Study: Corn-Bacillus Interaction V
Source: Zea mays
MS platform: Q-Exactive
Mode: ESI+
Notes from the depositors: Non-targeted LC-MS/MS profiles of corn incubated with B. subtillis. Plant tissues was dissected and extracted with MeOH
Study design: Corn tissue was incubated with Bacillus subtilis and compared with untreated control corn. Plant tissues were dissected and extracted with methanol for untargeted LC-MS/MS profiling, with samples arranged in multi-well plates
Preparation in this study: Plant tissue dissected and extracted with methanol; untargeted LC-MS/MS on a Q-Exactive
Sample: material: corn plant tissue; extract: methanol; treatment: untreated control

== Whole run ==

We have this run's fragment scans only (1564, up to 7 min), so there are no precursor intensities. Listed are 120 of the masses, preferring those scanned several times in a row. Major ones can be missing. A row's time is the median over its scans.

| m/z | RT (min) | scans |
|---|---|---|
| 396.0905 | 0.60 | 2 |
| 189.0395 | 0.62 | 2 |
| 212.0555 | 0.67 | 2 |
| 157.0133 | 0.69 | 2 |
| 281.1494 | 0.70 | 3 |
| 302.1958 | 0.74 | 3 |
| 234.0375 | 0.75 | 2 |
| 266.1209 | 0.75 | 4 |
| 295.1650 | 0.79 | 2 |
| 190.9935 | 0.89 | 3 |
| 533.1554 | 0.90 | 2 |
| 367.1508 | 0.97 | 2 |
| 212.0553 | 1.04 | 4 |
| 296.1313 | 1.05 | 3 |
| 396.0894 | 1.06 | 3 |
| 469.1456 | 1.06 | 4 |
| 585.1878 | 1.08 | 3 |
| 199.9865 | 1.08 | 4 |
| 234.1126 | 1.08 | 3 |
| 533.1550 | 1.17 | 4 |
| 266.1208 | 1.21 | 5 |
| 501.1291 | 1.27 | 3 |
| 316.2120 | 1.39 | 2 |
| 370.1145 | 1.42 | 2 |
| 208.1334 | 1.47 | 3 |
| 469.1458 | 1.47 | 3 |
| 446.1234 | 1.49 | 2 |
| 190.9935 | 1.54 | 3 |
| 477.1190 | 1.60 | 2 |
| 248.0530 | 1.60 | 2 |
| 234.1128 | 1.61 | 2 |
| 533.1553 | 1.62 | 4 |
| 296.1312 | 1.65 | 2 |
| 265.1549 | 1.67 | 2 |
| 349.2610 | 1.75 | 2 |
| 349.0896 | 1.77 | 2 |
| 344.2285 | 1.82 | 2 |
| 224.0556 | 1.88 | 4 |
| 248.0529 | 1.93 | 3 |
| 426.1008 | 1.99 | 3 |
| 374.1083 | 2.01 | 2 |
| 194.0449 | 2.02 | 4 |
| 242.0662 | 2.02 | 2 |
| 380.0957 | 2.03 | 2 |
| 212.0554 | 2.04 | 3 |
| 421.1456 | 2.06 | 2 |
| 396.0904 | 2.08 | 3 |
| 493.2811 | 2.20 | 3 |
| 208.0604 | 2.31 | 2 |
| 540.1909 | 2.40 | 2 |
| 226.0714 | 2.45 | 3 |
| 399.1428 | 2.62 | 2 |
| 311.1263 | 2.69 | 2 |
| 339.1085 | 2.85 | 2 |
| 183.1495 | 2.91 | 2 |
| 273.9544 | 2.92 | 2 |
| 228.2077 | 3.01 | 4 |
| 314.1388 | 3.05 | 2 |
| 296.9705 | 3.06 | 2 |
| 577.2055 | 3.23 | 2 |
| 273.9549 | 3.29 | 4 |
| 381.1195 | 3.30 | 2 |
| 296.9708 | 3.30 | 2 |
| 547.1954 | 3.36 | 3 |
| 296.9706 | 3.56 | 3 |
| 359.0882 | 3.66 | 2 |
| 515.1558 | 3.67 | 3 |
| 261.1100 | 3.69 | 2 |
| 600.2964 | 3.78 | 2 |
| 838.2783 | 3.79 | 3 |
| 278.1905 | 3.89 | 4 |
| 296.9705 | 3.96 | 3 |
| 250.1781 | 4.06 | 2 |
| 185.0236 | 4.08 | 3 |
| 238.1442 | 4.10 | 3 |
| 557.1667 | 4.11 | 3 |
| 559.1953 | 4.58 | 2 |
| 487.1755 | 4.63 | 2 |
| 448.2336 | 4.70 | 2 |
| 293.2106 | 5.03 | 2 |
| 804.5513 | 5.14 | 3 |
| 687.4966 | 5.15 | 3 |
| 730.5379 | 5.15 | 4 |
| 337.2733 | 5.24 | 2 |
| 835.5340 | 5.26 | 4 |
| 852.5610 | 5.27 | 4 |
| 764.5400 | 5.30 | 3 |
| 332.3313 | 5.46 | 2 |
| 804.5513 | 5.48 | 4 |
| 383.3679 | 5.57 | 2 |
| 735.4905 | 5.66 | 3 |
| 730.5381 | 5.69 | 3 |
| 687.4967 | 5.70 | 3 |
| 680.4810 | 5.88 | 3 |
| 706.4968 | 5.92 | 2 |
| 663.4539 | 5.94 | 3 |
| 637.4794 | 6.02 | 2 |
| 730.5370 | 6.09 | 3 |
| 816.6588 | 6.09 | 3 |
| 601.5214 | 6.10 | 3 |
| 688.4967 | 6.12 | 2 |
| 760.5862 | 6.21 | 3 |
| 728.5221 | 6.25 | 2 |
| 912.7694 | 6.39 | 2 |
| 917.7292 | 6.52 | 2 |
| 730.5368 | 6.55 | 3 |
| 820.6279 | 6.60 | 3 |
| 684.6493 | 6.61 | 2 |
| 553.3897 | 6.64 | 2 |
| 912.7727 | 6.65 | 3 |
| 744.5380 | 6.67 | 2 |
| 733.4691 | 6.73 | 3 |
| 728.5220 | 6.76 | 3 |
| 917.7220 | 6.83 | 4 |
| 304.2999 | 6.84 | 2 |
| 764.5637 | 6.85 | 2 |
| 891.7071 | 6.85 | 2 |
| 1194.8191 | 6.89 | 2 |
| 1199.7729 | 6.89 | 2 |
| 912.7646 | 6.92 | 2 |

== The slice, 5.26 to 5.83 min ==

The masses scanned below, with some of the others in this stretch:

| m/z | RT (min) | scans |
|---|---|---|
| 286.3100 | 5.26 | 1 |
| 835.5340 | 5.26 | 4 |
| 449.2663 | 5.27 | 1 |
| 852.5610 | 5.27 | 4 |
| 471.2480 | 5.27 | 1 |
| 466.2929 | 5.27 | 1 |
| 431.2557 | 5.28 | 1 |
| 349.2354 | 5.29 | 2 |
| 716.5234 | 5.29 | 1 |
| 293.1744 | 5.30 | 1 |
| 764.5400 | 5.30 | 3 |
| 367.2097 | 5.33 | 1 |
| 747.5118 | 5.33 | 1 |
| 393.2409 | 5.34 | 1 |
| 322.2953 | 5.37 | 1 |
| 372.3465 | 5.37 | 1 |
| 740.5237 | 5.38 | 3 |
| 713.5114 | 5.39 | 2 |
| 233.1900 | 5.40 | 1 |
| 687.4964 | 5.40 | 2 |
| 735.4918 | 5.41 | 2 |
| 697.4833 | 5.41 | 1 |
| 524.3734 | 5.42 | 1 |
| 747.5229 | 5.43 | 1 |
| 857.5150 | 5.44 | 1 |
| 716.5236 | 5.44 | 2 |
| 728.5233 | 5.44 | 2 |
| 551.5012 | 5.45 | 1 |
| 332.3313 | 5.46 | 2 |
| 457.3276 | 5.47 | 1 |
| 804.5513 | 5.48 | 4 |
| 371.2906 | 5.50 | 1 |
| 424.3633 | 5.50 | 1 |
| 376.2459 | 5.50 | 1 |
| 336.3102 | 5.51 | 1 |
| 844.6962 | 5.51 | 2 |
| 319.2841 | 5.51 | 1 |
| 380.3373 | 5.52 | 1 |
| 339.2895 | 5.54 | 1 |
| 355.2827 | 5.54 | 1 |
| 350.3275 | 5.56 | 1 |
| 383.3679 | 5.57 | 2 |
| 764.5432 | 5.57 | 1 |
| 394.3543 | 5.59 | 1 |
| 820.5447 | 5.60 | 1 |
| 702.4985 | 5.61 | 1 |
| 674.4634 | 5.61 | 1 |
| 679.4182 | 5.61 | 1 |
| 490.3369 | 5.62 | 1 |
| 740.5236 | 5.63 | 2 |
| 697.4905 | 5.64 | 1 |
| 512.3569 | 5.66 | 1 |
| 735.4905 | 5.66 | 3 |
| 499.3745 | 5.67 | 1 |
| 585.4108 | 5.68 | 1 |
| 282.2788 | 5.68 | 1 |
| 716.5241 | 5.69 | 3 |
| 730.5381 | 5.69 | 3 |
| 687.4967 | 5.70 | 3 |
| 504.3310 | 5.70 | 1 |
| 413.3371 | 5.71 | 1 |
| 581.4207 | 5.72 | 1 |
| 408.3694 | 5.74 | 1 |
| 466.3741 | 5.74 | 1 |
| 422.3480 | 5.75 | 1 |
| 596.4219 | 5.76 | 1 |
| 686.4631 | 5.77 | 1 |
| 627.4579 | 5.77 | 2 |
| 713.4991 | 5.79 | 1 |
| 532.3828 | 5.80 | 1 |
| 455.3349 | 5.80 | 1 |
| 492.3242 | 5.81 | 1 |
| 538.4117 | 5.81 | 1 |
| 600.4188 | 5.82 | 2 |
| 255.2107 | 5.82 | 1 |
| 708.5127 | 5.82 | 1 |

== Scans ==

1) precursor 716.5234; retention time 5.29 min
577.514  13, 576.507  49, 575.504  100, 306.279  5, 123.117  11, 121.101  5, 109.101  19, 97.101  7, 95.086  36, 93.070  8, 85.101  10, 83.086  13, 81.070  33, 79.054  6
phosphatidylethanolamine; PE 34:2; C39H74NO8P; [M+H]+.

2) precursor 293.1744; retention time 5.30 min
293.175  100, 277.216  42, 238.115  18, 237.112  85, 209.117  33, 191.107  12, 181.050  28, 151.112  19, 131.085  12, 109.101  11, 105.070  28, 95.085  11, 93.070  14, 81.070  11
Neutral losses: C4H8 to 237.112. Tentative composition C17H25O4+.

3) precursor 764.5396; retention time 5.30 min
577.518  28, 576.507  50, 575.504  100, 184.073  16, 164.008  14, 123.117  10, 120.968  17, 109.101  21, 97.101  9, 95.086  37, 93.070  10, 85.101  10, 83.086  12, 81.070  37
By mass alone: 123.117 C9H15+, 109.101 C8H13+, 95.086 C7H11+, 83.086 C6H11+, 81.070 C6H9+.

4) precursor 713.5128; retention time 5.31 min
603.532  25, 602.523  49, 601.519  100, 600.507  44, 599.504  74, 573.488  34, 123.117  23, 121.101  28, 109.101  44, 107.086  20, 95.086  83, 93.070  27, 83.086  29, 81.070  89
Ion formula C40H74O8P+; adduct and structure open. Another ion of the same compound would help confirm this.

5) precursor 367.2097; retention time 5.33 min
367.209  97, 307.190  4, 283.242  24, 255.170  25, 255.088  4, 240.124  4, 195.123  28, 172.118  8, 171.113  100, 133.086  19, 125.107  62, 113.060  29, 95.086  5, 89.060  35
Tentative composition C18H32NaO6+. The call may need more than this one scan.

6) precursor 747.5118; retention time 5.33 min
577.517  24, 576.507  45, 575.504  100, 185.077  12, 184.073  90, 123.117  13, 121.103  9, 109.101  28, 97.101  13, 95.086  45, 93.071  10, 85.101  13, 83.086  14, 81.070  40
By mass alone: 123.117 C9H15+, 109.101 C8H13+, 95.086 C7H11+, 83.086 C6H11+, 81.070 C6H9+.

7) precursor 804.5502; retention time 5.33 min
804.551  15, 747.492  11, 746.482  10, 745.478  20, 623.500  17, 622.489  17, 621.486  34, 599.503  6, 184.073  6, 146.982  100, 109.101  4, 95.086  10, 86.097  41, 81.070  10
Neutral losses: C3H9N to 745.478. Peaks explained: 745.478 C41H71NaO8P+, 146.982 C2H5NaO4P+, 86.097 C5H12N+. A weak lead: PC 36:4, C44H80NO8P, [M+Na]+.

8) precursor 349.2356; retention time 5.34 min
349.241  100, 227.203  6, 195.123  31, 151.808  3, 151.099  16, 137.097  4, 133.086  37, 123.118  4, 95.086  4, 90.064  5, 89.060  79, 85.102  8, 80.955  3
By mass alone: 133.086 C6H13O3+, 95.086 C7H11+, 89.060 C4H9O2+. Often a marker: 133.086 (polyethylene glycol unit), 89.060 (polyethylene glycol unit); isomers are possible.

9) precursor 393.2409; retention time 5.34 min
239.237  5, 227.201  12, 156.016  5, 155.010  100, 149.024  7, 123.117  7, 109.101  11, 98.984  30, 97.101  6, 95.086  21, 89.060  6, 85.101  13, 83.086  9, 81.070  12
Ion formula C19H38O6P+; adduct and structure open. Class: Glycerophospholipids.

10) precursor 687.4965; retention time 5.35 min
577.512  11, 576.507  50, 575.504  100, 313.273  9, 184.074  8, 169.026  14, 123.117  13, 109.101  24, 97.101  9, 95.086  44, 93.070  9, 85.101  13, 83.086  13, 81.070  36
Likely formula C38H71O8P ([M+H]+, ion C38H72O8P+). Class: Glycerophospholipids.

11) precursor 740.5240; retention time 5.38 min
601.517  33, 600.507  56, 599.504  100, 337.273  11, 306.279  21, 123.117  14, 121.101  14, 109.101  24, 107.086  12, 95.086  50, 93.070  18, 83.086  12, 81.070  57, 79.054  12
Assigned ions: 601.517 C39H69O4+, 599.504 C39H67O4+, 306.279 C20H36NO+, 109.101 C8H13+, 95.086 C7H11+, 81.070 C6H9+. Ion formula C41H75NO8P+; adduct and structure open. Class: Glycerophospholipids.

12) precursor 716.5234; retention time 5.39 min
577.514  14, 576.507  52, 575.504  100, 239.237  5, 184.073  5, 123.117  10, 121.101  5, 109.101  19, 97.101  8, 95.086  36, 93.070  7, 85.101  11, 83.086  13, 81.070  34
Ion formula C39H75NO8P+; adduct and structure open. Class: Glycerophospholipids.

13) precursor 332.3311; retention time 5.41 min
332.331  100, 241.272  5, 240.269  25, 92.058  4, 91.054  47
Assigned product ions: 240.269 C16H34N+, 91.054 C7H7+. Benzyl-dimethyl-tetradecylammonium, CCCCCCCCCCCCCC[N+](C)(C)Cc1ccccc1 or a close isomer (C23H42N, [M]+).

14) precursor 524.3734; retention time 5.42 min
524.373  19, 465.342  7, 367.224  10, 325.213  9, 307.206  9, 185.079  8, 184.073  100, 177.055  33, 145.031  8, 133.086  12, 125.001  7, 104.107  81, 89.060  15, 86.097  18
[M+H]+ of LPC 18:0, C26H54NO7P (rule-based lipid annotation).

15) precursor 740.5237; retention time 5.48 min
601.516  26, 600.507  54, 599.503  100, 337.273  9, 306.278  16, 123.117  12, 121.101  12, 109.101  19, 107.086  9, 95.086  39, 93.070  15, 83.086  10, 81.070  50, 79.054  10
Ion formula C41H75NO8P+; adduct and structure open. Class: Glycerophospholipids.

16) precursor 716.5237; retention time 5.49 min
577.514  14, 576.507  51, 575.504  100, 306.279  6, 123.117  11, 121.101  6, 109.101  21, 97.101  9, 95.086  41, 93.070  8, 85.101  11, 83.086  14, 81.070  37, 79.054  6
Level 3: PE 34:2 | C39H74NO8P | [M+H]+. Sum composition; the individual chains are not resolved.

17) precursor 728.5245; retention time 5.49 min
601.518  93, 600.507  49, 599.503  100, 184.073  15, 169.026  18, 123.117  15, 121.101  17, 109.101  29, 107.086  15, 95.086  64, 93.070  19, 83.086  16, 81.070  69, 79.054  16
Assigned product ions: 601.518 C39H69O4+, 599.503 C39H67O4+. Tentative composition C40H75NO8P+.

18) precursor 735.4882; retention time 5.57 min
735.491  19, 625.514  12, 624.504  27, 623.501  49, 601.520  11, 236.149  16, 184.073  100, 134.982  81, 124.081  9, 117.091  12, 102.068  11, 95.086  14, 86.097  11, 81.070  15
By mass alone: 117.091 C6H13O2+, 95.086 C7H11+, 86.097 C5H12N+, 81.070 C6H9+.

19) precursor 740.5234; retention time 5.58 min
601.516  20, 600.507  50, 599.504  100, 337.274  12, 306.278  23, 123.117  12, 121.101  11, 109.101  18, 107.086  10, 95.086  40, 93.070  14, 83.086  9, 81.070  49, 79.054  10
phosphatidylethanolamine; PE 36:4; C41H74NO8P; [M+H]+.

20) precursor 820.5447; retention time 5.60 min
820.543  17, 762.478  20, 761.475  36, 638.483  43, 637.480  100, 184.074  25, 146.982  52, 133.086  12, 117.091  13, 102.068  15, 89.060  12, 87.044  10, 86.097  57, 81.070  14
Assigned product ions: 761.475 C41H71NaO9P+, 146.982 C2H5NaO4P+, 86.097 C5H12N+, 81.070 C6H9+. Likely formula C44H80NO9P ([M+Na]+, ion C44H80NNaO9P+).

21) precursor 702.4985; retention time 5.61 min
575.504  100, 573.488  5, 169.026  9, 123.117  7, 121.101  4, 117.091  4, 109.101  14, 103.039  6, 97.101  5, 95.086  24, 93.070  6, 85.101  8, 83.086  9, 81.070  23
Tentative formulas, best first: C38H74NO6P2+, score 0.54. Assuming C38H74NO6P2+: assigned ions: 95.086 C7H11+, 81.070 C6H9+.

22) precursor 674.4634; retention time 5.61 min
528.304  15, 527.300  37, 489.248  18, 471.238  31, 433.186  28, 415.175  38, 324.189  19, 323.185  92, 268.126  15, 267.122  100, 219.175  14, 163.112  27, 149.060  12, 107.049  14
Assigned ions: 323.185 C18H27O5+, 267.122 C14H19O5+. [M+NH4]+ of C39H60O8, probably CC(C)(C)c1cc(CCC(=O)OCC(CO)(CO)COC(=O)CCc2cc(C(C)(C)C)c(O)c(C(C)(C)C)c2)cc(C(C)(C)C)c1O. Class: Benzene and substituted derivatives.
Candidates for C39H60O8 [M+NH4]+, with the chance of each: 76% CC(C)(C)c1cc(CCC(=O)OCC(CO)(CO)COC(=O)CCc2cc(C(C)(C)C)c(O)c(C(C)(C)C)c2)cc(C(C)(C)C)c1O; 24% something else

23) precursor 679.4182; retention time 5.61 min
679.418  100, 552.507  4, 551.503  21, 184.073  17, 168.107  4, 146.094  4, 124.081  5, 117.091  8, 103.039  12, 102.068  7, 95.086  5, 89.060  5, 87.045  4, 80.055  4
Comes out with scan 22, and together they fit one molecule, C39H60O8, as [M+NH4]+ there and [M+Na]+ here. Going by this scan only: By mass alone: 117.091 C6H13O2+, 103.039 C4H7O3+, 95.086 C7H11+, 89.060 C4H9O2+. Often a marker: 89.060 (polyethylene glycol unit); isomers are possible.

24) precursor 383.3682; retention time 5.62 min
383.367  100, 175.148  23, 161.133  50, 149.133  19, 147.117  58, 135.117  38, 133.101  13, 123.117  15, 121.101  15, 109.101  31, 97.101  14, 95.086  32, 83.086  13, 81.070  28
Ion formula C28H47+; adduct and structure open. Class: Steroids and steroid derivatives.
Candidates, with the chance of each: 26% Campesterol, CC(C)C(C)CCC(C)C1CCC2C3CC=C4CC(O)CCC4(C)C3CCC12C as [M+H-H2O]+; 4% 6alpha-hydroxycampestanol, CC(C)C(C)CCC(C)C1CCC2C3CC(O)C4CC(O)CCC4(C)C3CCC12C as [M+H-2H2O]+; 70% something else

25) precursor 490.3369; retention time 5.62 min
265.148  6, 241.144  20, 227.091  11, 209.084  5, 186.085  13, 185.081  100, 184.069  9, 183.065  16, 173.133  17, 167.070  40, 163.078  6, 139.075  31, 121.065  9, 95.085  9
Likely formula C25H44O8 ([M+NH4]+, ion C25H48NO8+). Class: Carboxylic acids and derivatives.

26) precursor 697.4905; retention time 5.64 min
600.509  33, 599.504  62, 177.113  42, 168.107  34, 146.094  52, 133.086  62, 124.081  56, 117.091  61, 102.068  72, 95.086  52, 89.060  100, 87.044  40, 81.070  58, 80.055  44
By mass alone: 133.086 C6H13O3+, 117.091 C6H13O2+, 95.086 C7H11+, 89.060 C4H9O2+, 81.070 C6H9+. Often a marker: 133.086 (polyethylene glycol unit), 89.060 (polyethylene glycol unit); isomers are possible.

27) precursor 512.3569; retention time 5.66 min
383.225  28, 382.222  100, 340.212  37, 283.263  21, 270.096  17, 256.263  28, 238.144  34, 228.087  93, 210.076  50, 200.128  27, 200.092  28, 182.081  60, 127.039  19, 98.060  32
Tentative composition C28H50NO7+. A better scan would help confirm this.

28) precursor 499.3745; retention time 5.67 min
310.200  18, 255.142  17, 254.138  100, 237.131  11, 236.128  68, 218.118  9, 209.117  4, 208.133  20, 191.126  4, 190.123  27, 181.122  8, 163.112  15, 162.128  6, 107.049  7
Tentative composition C27H51N2O6+.

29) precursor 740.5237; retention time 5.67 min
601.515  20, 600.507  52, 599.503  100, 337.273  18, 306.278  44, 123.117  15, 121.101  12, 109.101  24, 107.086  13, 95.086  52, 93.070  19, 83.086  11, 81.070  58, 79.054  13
Level 3: PE 36:4 | C41H74NO8P | [M+H]+. Only the total of carbons and double bonds is known.

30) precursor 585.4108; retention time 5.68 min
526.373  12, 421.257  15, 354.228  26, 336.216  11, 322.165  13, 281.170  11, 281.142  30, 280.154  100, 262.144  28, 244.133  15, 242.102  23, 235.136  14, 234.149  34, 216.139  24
Tentative formulas, best first: C31H57N2O8+, score 0.51. Assuming C31H57N2O8+: assigned product ions: 354.228 C19H32NO5+, 280.154 C15H22NO4+, 262.144 C15H20NO3+, 242.102 C11H16NO5+, 234.149 C14H20NO2+, 216.139 C14H18NO+.

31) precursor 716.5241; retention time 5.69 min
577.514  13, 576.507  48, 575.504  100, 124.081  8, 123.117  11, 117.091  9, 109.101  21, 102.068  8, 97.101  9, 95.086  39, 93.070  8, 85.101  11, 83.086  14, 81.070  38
Peaks explained: 575.504 C37H67O4+, 109.101 C8H13+, 95.086 C7H11+, 81.070 C6H9+. Fragments are those of a phosphatidylethanolamine. Mass fits PE 34:2, C39H74NO8P, as [M+H]+. Only the total of carbons and double bonds is known.

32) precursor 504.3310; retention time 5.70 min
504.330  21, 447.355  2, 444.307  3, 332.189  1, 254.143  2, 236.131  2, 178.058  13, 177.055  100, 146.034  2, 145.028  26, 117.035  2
Tentative composition C27H47NNaO6+. A better scan would help confirm this.

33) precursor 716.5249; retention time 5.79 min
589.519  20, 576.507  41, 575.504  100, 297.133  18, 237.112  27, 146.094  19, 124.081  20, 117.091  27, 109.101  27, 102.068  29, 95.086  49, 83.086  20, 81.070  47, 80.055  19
Assigned product ions: 575.504 C37H67O4+, 95.086 C7H11+, 81.070 C6H9+. Fragments are those of a phosphatidylethanolamine. Mass fits PE 34:2, C39H74NO8P, as [M+H]+.

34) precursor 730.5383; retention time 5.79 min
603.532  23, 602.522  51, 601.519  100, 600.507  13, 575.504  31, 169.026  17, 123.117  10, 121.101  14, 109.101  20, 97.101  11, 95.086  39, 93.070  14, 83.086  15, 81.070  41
Ion formula C40H77NO8P+; adduct and structure open. Class: Glycerophospholipids.

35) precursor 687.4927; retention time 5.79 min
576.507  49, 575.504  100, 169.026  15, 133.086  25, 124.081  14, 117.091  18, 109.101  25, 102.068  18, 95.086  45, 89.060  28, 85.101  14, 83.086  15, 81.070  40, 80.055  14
Likely formula C38H71O8P ([M+H]+, ion C38H72O8P+). Class: Glycerophospholipids.
Candidates for C38H71O8P [M+H]+, with the chance of each: 21% CCCCCC=CCC=CCCCCCCCC(=O)OC(COC(=O)CCCCCCCCCCCCCCC)COP(=O)(O)OC; 5% CCCCCCCC=CCCCCCCCC(=O)OCC(COP(=O)(O)OC)OC(=O)CCCCCCCC=CCCCCCCC; 74% something else

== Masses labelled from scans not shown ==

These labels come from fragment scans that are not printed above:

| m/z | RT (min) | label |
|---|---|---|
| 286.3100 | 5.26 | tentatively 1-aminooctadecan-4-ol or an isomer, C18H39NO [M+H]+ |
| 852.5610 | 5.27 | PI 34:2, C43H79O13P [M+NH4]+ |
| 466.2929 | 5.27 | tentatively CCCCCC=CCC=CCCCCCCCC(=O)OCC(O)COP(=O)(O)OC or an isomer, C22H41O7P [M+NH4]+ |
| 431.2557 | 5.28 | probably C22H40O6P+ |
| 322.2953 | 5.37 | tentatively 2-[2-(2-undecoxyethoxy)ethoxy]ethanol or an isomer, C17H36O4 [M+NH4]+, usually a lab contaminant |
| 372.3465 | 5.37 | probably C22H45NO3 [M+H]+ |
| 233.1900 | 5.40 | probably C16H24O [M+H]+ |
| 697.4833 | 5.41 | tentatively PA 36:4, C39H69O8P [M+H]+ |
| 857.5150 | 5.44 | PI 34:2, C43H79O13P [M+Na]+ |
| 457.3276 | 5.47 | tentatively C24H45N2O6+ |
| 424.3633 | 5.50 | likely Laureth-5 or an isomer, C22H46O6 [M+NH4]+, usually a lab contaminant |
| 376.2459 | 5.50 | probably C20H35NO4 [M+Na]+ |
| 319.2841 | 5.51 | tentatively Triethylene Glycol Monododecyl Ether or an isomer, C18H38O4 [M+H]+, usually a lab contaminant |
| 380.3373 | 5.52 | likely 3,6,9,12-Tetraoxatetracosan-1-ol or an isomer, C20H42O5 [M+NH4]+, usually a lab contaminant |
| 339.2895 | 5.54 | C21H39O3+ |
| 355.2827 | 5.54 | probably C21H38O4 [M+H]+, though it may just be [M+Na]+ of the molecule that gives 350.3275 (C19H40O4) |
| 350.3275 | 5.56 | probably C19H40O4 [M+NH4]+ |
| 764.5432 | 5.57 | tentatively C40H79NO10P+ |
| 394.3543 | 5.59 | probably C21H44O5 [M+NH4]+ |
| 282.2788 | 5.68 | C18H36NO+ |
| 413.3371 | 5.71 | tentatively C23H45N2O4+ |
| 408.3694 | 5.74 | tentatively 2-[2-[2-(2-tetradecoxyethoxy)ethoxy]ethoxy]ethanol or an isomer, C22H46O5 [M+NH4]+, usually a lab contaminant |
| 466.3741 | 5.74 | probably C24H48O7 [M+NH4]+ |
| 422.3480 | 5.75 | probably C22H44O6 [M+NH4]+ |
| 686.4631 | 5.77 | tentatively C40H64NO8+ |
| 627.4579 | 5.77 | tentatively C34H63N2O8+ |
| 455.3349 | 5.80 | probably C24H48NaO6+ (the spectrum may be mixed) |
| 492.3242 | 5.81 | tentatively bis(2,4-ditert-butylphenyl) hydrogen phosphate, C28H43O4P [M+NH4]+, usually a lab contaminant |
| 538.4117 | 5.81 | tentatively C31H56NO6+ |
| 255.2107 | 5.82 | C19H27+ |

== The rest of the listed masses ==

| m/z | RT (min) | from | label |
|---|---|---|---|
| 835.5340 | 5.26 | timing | probably [M+H]+ of the molecule that gives 852.5610 (PI 34:2) |
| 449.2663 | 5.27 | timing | probably [M+H]+ of the molecule that gives 466.2929 (tentatively CCCCCC=CCC=CCCCCCCCC(=O)OCC(O)COP(=O)(O)OC or an isomer) |
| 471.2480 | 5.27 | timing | probably [M+Na]+ of the molecule that gives 466.2929 (tentatively CCCCCC=CCC=CCCCCCCCC(=O)OCC(O)COP(=O)(O)OC or an isomer) |
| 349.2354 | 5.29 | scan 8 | no label |
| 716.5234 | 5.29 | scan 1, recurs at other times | PE 34:2, C39H74NO8P [M+H]+ (perhaps background, or a peak's tail) |
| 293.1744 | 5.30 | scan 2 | tentatively C17H25O4+ |
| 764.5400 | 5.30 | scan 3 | no label |
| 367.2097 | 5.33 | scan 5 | tentatively C18H32NaO6+ |
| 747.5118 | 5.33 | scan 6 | no label |
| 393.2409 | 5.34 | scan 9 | C19H38O6P+ |
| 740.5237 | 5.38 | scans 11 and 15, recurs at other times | C41H75NO8P+ (perhaps background, or a peak's tail) |
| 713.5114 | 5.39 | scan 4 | probably C40H74O8P+ |
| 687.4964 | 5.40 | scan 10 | probably C38H71O8P [M+H]+ |
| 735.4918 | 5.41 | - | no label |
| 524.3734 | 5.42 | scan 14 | LPC 18:0, C26H54NO7P [M+H]+ |
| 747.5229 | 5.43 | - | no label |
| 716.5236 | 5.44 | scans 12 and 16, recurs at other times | PE 34:2, C39H74NO8P [M+H]+ (perhaps background, or a peak's tail) |
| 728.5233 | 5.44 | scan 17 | tentatively C40H75NO8P+ |
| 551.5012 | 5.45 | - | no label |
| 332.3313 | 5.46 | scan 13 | Benzyl-dimethyl-tetradecylammonium or an isomer, C23H42N [M]+, usually a lab contaminant |
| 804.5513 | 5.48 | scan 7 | tentatively PC 36:4, C44H80NO8P [M+Na]+ |
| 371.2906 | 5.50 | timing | probably [M+NH4]+ of the molecule that gives 376.2459 (C20H35NO4) |
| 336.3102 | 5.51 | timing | probably [M+NH4]+ of the molecule that gives 319.2841 (tentatively Triethylene Glycol Monododecyl Ether or an isomer), usually a lab contaminant |
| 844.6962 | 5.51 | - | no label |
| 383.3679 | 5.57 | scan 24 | C28H47+ |
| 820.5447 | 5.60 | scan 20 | probably C44H80NO9P [M+Na]+ |
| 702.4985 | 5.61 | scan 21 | no label |
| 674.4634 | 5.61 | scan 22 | likely CC(C)(C)c1cc(CCC(=O)OCC(CO)(CO)COC(=O)CCc2cc(C(C)(C)C)c(O)c(C(C)(C)C)c2)cc(C(C)(C)C)c1O, C39H60O8 [M+NH4]+, usually a lab contaminant |
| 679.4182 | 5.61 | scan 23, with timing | probably [M+Na]+ of the molecule that gives 674.4634 (C39H60O8), usually a lab contaminant |
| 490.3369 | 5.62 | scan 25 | probably C25H44O8 [M+NH4]+ |
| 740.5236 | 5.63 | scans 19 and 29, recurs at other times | PE 36:4, C41H74NO8P [M+H]+ (perhaps background, or a peak's tail) |
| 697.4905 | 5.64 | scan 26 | no label |
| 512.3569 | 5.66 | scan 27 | tentatively C28H50NO7+ |
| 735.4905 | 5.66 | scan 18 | no label |
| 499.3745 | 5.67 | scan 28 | tentatively C27H51N2O6+ |
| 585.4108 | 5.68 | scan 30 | no label |
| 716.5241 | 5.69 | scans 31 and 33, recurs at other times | PE 34:2, C39H74NO8P [M+H]+ (perhaps background, or a peak's tail) |
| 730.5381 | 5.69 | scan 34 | C40H77NO8P+ |
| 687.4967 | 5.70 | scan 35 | probably C38H71O8P [M+H]+ |
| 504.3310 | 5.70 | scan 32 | tentatively C27H47NNaO6+ |
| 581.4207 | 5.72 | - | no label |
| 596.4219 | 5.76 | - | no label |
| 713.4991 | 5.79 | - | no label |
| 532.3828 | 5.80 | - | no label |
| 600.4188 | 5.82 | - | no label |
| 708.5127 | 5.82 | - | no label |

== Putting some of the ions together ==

- At 5.27 min, 2 masses probably come from one molecule, PI 34:2 (C43H79O13P): 852.5610 [M+NH4]+ and 835.5340 [M+H]+.
- At 5.27 min, 3 masses probably come from one molecule, tentatively CCCCCC=CCC=CCCCCCCCC(=O)OCC(O)COP(=O)(O)OC or an isomer (C22H41O7P): 466.2929 [M+NH4]+, 449.2663 [M+H]+ and 471.2480 [M+Na]+.
- At 5.50 min, 2 masses probably come from one molecule, C20H35NO4: 376.2459 [M+Na]+ and 371.2906 [M+NH4]+.
- At 5.51 min, 2 masses probably come from one molecule, tentatively Triethylene Glycol Monododecyl Ether or an isomer (C18H38O4), usually a lab contaminant: 319.2841 [M+H]+ and 336.3102 [M+NH4]+.
- At 5.61 min, 2 masses probably come from one molecule, likely CC(C)(C)c1cc(CCC(=O)OCC(CO)(CO)COC(=O)CCc2cc(C(C)(C)C)c(O)c(C(C)(C)C)c2)cc(C(C)(C)C)c1O (C39H60O8), usually a lab contaminant: 674.4634 [M+NH4]+ and 679.4182 [M+Na]+.